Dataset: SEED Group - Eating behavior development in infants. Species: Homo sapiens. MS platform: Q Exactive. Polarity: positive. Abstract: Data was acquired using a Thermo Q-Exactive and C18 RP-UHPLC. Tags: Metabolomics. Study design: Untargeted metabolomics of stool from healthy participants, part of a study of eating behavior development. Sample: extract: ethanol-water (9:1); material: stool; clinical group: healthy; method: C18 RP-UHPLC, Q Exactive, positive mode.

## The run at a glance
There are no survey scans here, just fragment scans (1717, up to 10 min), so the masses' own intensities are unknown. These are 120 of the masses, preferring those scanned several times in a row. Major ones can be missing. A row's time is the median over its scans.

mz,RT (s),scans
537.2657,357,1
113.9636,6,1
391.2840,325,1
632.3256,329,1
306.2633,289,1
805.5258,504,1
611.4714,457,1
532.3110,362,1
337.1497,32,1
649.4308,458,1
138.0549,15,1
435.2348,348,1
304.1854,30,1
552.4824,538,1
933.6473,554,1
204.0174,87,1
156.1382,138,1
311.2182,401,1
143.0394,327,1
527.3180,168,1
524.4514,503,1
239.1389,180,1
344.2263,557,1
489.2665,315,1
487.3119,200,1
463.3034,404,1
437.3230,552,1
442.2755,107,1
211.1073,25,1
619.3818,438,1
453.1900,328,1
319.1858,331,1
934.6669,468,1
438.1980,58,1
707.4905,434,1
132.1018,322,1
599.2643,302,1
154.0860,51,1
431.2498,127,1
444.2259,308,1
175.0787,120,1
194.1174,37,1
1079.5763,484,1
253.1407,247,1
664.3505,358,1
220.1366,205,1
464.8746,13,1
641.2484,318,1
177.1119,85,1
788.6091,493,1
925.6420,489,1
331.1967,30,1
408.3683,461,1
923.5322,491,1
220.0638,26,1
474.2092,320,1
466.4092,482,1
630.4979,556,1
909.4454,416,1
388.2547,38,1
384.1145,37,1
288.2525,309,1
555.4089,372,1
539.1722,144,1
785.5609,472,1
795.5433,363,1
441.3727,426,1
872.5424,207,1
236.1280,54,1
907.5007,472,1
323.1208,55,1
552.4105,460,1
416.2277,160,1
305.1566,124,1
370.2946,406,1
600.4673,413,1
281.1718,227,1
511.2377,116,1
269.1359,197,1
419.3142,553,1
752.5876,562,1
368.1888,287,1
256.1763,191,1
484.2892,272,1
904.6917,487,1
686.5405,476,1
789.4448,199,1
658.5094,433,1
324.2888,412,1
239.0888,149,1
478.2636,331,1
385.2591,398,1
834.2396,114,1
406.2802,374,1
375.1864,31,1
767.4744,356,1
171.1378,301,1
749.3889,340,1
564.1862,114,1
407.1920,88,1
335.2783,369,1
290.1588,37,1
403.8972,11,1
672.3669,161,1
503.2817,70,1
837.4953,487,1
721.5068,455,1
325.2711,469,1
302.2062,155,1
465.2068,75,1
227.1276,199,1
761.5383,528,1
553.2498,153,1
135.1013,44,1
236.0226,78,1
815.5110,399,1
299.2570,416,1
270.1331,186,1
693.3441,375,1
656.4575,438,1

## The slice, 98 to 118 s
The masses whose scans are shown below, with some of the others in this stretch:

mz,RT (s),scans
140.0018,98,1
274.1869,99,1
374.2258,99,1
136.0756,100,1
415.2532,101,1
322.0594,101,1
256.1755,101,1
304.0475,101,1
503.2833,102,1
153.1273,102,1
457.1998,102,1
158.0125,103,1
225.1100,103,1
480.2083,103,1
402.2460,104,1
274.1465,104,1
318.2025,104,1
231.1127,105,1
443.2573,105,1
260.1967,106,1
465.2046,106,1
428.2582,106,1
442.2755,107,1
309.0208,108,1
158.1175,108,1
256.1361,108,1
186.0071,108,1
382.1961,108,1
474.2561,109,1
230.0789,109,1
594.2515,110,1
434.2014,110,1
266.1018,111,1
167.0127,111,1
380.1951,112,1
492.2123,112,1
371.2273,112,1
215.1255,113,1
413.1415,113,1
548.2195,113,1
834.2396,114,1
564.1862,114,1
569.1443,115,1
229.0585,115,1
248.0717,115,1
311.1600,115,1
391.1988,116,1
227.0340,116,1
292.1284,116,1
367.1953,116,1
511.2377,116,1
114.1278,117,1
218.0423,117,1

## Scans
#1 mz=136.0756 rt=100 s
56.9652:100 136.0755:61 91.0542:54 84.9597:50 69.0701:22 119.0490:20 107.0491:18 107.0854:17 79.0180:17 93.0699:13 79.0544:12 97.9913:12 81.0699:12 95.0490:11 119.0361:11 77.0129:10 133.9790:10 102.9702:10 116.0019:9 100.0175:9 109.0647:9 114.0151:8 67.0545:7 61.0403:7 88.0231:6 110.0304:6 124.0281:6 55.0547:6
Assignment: The ion is C8H10NO+.

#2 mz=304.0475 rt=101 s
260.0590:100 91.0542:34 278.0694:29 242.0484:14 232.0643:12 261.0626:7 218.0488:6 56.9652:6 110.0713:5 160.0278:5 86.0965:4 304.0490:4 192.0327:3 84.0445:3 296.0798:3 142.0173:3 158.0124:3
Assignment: Neutral losses: CO2 to 260.0590. Formula candidates: C14H11ClN3O3+ 0.70; C11H14NO7S+ 0.30. The first would be C14H10ClN3O3 as [M+H]+. If C14H11ClN3O3+: fragments: 260.0590 C13H11ClN3O+, 242.0484 C13H9ClN3+, 232.0643 C12H11ClN3+, 91.0542 C7H7+. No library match.

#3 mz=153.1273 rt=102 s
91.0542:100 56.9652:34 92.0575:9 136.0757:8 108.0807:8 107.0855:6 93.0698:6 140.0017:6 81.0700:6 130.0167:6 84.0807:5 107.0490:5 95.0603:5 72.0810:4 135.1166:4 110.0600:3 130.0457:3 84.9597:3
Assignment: The ion is C10H17O+.
Structure candidates for C10H16O [M+H]+, most likely first:
  Myrtenol, CC1(C)C2CC=C(CO)C1C2, p=26%
  2,4-Decadienal, CCCCCC=CC=CC=O, p=9%
  3-caren-10-ol, CC1(C)C2CC=C(CO)CC21, p=5%
  something else, p=60%
Peak formulas, by exact mass:
  135.1166 C10H15+ (H2O lost)
  107.0855 C8H11+ (C2H6O lost)
  93.0698 C7H9+ (C3H8O lost)
  91.0542 C7H7+
  81.0700 C6H9+ (C4H8O lost)

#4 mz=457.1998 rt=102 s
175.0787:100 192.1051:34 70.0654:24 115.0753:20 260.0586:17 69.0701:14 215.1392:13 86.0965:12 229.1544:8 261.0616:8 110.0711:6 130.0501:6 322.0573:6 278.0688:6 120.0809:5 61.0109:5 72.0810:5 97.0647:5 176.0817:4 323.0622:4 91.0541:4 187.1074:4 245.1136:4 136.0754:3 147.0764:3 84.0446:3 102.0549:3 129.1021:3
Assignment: Small ions: 130.0501 C5H8NO3+, 120.0809 C8H10N+, 115.0753 C6H11O2+, 110.0711 C5H8N3+, 86.0965 C5H12N+, 72.0810 C4H10N+, 70.0654 C4H8N+, 69.0701 C5H9+. No confident formula. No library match.

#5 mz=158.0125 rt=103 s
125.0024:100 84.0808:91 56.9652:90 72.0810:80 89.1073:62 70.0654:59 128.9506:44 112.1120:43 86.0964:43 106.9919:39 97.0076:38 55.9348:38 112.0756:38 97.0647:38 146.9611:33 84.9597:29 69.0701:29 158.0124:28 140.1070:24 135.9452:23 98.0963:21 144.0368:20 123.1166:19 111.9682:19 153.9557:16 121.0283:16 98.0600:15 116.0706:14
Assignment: No confident formula. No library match.

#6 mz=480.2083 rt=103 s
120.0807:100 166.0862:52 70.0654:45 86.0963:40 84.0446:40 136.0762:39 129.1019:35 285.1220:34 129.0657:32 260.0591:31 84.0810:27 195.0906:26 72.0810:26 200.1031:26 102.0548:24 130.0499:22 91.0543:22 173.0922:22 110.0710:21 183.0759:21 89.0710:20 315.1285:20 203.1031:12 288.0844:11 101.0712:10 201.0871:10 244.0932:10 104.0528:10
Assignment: Tentative composition C21H30N5O8+.
Peak formulas, by exact mass:
  315.1285 C12H19N4O6+
  244.0932 C9H14N3O5+
  203.1031 C8H15N2O4+
  201.0871 C8H13N2O4+
  200.1031 C8H14N3O3+
  195.0906 C13H11N2+
  183.0759 C8H11N2O3+
  173.0922 C7H13N2O3+
  166.0862 C9H12NO2+
  136.0762 C8H10NO+
  130.0499 C5H8NO3+
  129.1019 C6H13N2O+
  129.0657 C5H9N2O2+
  120.0807 C8H10N+
  110.0710 C5H8N3+
  102.0548 C4H8NO2+
  101.0712 C4H9N2O+
  91.0543 C7H7+
  89.0710 C3H9N2O+
  86.0963 C5H12N+
  84.0810 C5H10N+
  84.0446 C4H6NO+
  72.0810 C4H10N+
  70.0654 C4H8N+

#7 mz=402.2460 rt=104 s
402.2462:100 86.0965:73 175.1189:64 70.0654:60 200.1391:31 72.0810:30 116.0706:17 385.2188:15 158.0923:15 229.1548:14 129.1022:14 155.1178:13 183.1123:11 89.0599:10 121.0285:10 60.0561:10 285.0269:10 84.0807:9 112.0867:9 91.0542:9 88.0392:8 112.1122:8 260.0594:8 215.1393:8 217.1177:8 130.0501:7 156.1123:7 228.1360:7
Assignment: Ion C16H32N7O5+, likely [M+H]+ of C16H31N7O5; structure open. Class: Polypeptides.
Structure candidates for C16H31N7O5 [M+H]+, most likely first:
  Asn-Leu-Arg, CC(C)CC(NC(=O)C(N)CC(N)=O)C(=O)NC(CCCN=C(N)N)C(=O)O, p=10%
  asparagylisoleucylarginine, CCC(C)C(NC(=O)C(N)CC(N)=O)C(=O)NC(CCCN=C(N)N)C(=O)O, p=7%
  something else, p=83%
Peak formulas, by exact mass:
  402.2462 C16H32N7O5+ precursor
  385.2188 C16H29N6O5+ (NH3 lost)
  229.1548 C11H21N2O3+
  217.1177 C9H17N2O4+
  215.1393 C10H19N2O3+
  200.1391 C9H18N3O2+
  183.1123 C9H15N2O2+
  175.1189 C6H15N4O2+
  158.0923 C6H12N3O2+
  156.1123 C7H14N3O+
  155.1178 C8H15N2O+
  130.0501 C5H8NO3+
  129.1022 C6H13N2O+
  121.0285 C7H5O2+
  116.0706 C5H10NO2+
  112.1122 C7H14N+
  112.0867 C5H10N3+
  91.0542 C7H7+
  89.0599 C4H9O2+
  88.0392 C3H6NO2+
  86.0965 C5H12N+
  84.0807 C5H10N+
  72.0810 C4H10N+
  70.0654 C4H8N+

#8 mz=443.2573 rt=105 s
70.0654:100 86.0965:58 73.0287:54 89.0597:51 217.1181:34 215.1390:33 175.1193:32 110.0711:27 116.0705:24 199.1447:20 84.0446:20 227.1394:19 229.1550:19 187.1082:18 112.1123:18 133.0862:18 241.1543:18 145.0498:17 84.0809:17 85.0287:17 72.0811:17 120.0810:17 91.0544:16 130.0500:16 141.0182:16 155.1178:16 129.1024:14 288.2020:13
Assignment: Small ions: 155.1178 C8H15N2O+, 130.0500 C5H8NO3+, 129.1024 C6H13N2O+, 120.0810 C8H10N+, 116.0705 C5H10NO2+, 112.1123 C7H14N+, 110.0711 C5H8N3+, 91.0544 C7H7+, 89.0597 C4H9O2+, 86.0965 C5H12N+, 85.0287 C4H5O2+, 84.0809 C5H10N+, 84.0446 C4H6NO+, 73.0287 C3H5O2+, 72.0811 C4H10N+, 70.0654 C4H8N+. Formula candidates: C22H39N2O5S+ 0.11. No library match.

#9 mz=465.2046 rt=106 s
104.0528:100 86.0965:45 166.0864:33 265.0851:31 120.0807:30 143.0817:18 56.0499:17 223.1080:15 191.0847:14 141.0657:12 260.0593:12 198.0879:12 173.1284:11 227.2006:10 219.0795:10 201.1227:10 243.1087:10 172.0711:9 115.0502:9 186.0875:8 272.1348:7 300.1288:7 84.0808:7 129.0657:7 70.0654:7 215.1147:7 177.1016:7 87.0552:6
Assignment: Small ions: 173.1284 C8H17N2O2+, 172.0711 C6H10N3O3+, 143.0817 C6H11N2O2+, 141.0657 C6H9N2O2+, 129.0657 C5H9N2O2+, 120.0807 C8H10N+, 115.0502 C4H7N2O2+, 87.0552 C3H7N2O+, 86.0965 C5H12N+, 84.0808 C5H10N+, 70.0654 C4H8N+, 56.0499 C3H6N+. Formula candidates: C23H33N2O6S+ 0.24. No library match.

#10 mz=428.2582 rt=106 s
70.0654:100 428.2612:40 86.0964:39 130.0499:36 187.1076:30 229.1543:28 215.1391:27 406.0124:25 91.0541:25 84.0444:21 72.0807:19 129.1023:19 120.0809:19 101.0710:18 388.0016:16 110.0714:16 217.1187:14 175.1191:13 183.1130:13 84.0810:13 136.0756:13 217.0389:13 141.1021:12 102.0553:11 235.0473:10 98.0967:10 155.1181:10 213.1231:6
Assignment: Small ions: 155.1181 C8H15N2O+, 141.1021 C7H13N2O+, 136.0756 C8H10NO+, 130.0499 C5H8NO3+, 129.1023 C6H13N2O+, 120.0809 C8H10N+, 102.0553 C4H8NO2+, 101.0710 C4H9N2O+, 98.0967 C6H12N+, 91.0541 C7H7+, 86.0964 C5H12N+, 84.0810 C5H10N+, 84.0444 C4H6NO+, 72.0807 C4H10N+, 70.0654 C4H8N+. No confident formula. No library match.

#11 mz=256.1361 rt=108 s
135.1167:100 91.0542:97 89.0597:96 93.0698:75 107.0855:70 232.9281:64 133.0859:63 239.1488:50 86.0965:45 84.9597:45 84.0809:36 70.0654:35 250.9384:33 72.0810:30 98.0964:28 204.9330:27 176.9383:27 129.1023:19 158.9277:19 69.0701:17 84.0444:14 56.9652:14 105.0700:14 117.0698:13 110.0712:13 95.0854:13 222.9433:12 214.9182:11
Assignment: Ion C13H22NO2S+, likely [M+H]+ of C13H21NO2S; structure open.
Structure candidates for C13H21NO2S [M+H]+, most likely first:
  3-(1-adamantylsulfanyl)-2-aminopropanoic acid, NC(CSC12CC3CC(CC(C3)C1)C2)C(=O)O, p=21%
  something else, p=79%
Peak formulas, by exact mass:
  135.1167 C10H15+
  117.0698 C9H9+
  107.0855 C8H11+
  105.0700 C8H9+
  98.0964 C6H12N+
  95.0854 C7H11+
  93.0698 C7H9+
  91.0542 C7H7+
  86.0965 C5H12N+
  84.0809 C5H10N+
  84.0444 C4H6NO+
  72.0810 C4H10N+
  70.0654 C4H8N+
  69.0701 C5H9+

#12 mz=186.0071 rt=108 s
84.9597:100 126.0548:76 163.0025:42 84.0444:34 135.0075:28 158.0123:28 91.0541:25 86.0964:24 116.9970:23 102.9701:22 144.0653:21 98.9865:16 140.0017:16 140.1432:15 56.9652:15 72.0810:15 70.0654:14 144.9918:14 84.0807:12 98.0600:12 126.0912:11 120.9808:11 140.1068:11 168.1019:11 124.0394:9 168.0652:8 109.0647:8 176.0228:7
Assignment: Neutral losses: CO to 158.0123, CH2O2 to 140.0017, C5H7NO3 to 56.9652. No confident formula. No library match.

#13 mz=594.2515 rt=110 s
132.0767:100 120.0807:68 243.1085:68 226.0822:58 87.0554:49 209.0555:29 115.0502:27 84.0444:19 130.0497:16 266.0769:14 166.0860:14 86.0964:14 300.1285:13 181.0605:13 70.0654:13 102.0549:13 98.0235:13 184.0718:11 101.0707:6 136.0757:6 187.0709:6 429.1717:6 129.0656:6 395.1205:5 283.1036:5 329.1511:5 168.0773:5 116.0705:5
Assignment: Ion C25H36N7O10+, likely [M+H]+ of C25H35N7O10; structure open. Class: Polypeptides.
Structure candidates for C25H35N7O10 [M+H]+, most likely first:
  NC(=O)CCC(NC(=O)C(N)CC(N)=O)C(=O)NCC(=O)NC(CCC(=O)O)C(=O)NC(Cc1ccccc1)C(=O)O (in silico), p=18%
  something else, p=82%
Peak formulas, by exact mass:
  429.1717 C16H25N6O8+
  395.1205 C16H19N4O8+
  300.1285 C10H22NO9+
  283.1036 C11H15N4O5+
  266.0769 C11H12N3O5+
  226.0822 C9H12N3O4+
  209.0555 C9H9N2O4+
  187.0709 C7H11N2O4+
  184.0718 C7H10N3O3+
  181.0605 C8H9N2O3+
  168.0773 C7H10N3O2+
  166.0860 C9H12NO2+
  136.0757 C8H10NO+
  132.0767 C4H10N3O2+
  130.0497 C5H8NO3+
  129.0656 C5H9N2O2+
  120.0807 C8H10N+
  116.0705 C5H10NO2+
  115.0502 C4H7N2O2+
  102.0549 C4H8NO2+
  101.0707 C4H9N2O+
  98.0235 C4H4NO2+
  87.0554 C3H7N2O+
  86.0964 C5H12N+
  84.0444 C4H6NO+
  70.0654 C4H8N+

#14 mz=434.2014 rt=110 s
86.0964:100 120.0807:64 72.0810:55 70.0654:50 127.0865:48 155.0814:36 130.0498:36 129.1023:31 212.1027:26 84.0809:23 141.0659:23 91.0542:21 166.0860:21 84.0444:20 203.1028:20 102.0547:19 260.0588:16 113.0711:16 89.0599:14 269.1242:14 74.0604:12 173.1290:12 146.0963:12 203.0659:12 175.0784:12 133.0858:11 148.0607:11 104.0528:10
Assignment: Small ions: 155.0814 C7H11N2O2+, 146.0963 C10H12N+, 141.0659 C6H9N2O2+, 130.0498 C5H8NO3+, 129.1023 C6H13N2O+, 127.0865 C6H11N2O+, 120.0807 C8H10N+, 113.0711 C5H9N2O+, 102.0547 C4H8NO2+, 91.0542 C7H7+, 89.0599 C4H9O2+, 86.0964 C5H12N+, 84.0809 C5H10N+, 84.0444 C4H6NO+, 74.0604 C3H8NO+, 72.0810 C4H10N+, 70.0654 C4H8N+. No confident formula. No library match.

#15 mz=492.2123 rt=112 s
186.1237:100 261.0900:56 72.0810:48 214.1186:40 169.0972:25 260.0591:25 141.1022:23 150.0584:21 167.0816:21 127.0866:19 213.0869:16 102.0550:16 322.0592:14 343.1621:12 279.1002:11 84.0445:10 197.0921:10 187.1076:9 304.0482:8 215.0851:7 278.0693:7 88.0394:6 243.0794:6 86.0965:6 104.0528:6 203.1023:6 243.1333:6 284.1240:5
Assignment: Ion C19H34N5O8S+, likely [M+H]+ of C19H33N5O8S; structure open. Class: Polypeptides.
Structure candidates for C19H33N5O8S [M+H]+, most likely first:
  CSCCC(NC(=O)C(CCC(=O)O)NC(=O)C(NC(=O)C(N)CC(N)=O)C(C)C)C(=O)O (in silico), p=18%
  something else, p=82%
Peak formulas, by exact mass:
  343.1621 C14H23N4O6+
  322.0592 C11H16NO8S+
  304.0482 C11H14NO7S+
  284.1240 C12H18N3O5+
  278.0693 C10H16NO6S+
  243.1333 C11H19N2O4+
  214.1186 C9H16N3O3+
  213.0869 C9H13N2O4+
  203.1023 C8H15N2O4+
  197.0921 C9H13N2O3+
  187.1076 C8H15N2O3+
  186.1237 C8H16N3O2+
  169.0972 C8H13N2O2+
  167.0816 C8H11N2O2+
  150.0584 C5H12NO2S+
  141.1022 C7H13N2O+
  127.0866 C6H11N2O+
  104.0528 C4H10NS+
  102.0550 C4H8NO2+
  88.0394 C3H6NO2+
  86.0965 C5H12N+
  84.0445 C4H6NO+
  72.0810 C4H10N+

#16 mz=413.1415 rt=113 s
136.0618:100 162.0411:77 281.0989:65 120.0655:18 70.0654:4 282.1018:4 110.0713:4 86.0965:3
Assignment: Neutral formula C15H20N6O8 ([M+H]+); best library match N6-Threonylcarbamoyladenosine, SMILES CC(O)C(NC(=O)Nc1ncnc2c1ncn2C1OC(CO)C(O)C1O)C(=O)O. Compound class: Nucleosides, nucleotides, and analogues / Purine nucleosides.
Peak formulas, by exact mass:
  281.0989 C10H13N6O4+ from *n1cnc2c(NC(=O)NC(C(=O)O)C(C)O)ncnc21
  162.0411 C6H4N5O+
  136.0618 C5H6N5+ protonated adenine
  120.0655 C4H10NO3+ from *NC(C(=O)O)C(C)O

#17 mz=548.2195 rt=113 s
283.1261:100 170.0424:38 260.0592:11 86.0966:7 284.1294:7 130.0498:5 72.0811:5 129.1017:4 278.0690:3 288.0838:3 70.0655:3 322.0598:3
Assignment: Small ions: 86.0966 C5H12N+. No confident formula. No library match.

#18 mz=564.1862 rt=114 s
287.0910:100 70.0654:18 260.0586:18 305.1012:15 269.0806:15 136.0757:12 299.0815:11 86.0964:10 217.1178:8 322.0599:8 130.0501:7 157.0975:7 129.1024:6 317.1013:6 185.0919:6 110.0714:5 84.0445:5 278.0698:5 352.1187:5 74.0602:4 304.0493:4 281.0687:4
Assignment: Small ions: 157.0975 C7H13N2O2+, 136.0757 C8H10NO+, 130.0501 C5H8NO3+, 129.1024 C6H13N2O+, 86.0964 C5H12N+, 70.0654 C4H8N+. Formula candidates: C31H26N5O6+ 0.19. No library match.

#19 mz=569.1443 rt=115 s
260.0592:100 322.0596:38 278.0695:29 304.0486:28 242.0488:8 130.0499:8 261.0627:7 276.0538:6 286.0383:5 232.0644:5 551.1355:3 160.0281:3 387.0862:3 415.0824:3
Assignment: Small ions: 130.0499 C5H8NO3+. No confident formula. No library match.

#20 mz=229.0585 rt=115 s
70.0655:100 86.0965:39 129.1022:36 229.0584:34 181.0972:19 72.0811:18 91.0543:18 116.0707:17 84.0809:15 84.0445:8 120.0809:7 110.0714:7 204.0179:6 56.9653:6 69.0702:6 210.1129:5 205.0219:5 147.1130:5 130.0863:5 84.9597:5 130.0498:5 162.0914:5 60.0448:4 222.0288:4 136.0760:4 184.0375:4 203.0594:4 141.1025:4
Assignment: Small ions: 120.0809 C8H10N+, 116.0707 C5H10NO2+, 110.0714 C5H8N3+, 91.0543 C7H7+, 84.0445 C4H6NO+, 72.0811 C4H10N+, 70.0655 C4H8N+. No confident formula. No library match.

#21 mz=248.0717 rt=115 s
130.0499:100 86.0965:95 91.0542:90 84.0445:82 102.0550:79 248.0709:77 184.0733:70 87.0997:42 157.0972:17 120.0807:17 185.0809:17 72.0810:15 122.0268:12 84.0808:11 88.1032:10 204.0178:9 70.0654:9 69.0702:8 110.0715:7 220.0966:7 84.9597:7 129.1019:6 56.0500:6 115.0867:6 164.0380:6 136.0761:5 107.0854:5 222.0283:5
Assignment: Small ions: 157.0972 C7H13N2O2+, 130.0499 C5H8NO3+, 115.0867 C5H11N2O+, 102.0550 C4H8NO2+, 91.0542 C7H7+, 86.0965 C5H12N+, 84.0808 C5H10N+, 84.0445 C4H6NO+, 72.0810 C4H10N+, 70.0654 C4H8N+, 69.0702 C5H9+, 56.0500 C3H6N+. No confident formula. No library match.

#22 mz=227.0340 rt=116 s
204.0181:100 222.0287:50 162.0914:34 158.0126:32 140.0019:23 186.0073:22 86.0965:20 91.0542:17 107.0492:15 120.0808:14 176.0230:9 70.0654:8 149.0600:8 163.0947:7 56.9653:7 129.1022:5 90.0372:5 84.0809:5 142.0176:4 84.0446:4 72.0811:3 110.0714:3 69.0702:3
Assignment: Reads as metal adduct ion.

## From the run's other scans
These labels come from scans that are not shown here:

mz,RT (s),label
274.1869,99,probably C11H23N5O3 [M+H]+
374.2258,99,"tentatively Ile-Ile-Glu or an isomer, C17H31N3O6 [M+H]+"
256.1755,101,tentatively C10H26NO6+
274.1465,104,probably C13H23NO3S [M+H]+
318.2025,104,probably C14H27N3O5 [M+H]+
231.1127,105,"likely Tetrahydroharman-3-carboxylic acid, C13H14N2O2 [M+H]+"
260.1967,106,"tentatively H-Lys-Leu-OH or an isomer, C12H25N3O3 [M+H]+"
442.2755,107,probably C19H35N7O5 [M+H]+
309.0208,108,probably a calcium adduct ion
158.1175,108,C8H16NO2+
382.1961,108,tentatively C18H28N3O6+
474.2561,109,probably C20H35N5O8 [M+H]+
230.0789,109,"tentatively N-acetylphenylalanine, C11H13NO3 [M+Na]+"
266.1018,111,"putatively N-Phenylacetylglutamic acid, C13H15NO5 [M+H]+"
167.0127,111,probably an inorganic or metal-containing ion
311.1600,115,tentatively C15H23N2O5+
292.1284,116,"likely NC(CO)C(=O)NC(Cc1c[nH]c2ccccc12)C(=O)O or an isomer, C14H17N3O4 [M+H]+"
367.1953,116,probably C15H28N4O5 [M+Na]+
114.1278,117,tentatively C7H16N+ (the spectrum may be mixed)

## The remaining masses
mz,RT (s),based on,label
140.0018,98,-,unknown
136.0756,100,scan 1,probably C8H10NO+
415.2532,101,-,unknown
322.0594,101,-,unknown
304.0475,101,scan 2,unknown
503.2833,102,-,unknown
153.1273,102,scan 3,C10H17O+
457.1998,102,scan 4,unknown
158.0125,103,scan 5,unknown
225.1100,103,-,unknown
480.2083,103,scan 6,tentatively C21H30N5O8+
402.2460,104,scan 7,probably C16H31N7O5 [M+H]+
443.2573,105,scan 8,unknown
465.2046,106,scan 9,unknown
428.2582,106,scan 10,unknown
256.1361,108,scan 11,probably C13H21NO2S [M+H]+
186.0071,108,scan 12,unknown
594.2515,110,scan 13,probably C25H35N7O10 [M+H]+
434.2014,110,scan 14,unknown
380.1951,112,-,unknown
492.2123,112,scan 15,probably C19H33N5O8S [M+H]+
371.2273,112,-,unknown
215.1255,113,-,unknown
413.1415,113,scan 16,"putatively N6-Threonylcarbamoyladenosine, C15H20N6O8 [M+H]+"
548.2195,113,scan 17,unknown
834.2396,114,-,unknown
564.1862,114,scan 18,unknown
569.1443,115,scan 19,unknown
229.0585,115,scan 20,unknown
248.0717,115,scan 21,unknown
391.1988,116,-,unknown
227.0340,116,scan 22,probably a metal adduct ion
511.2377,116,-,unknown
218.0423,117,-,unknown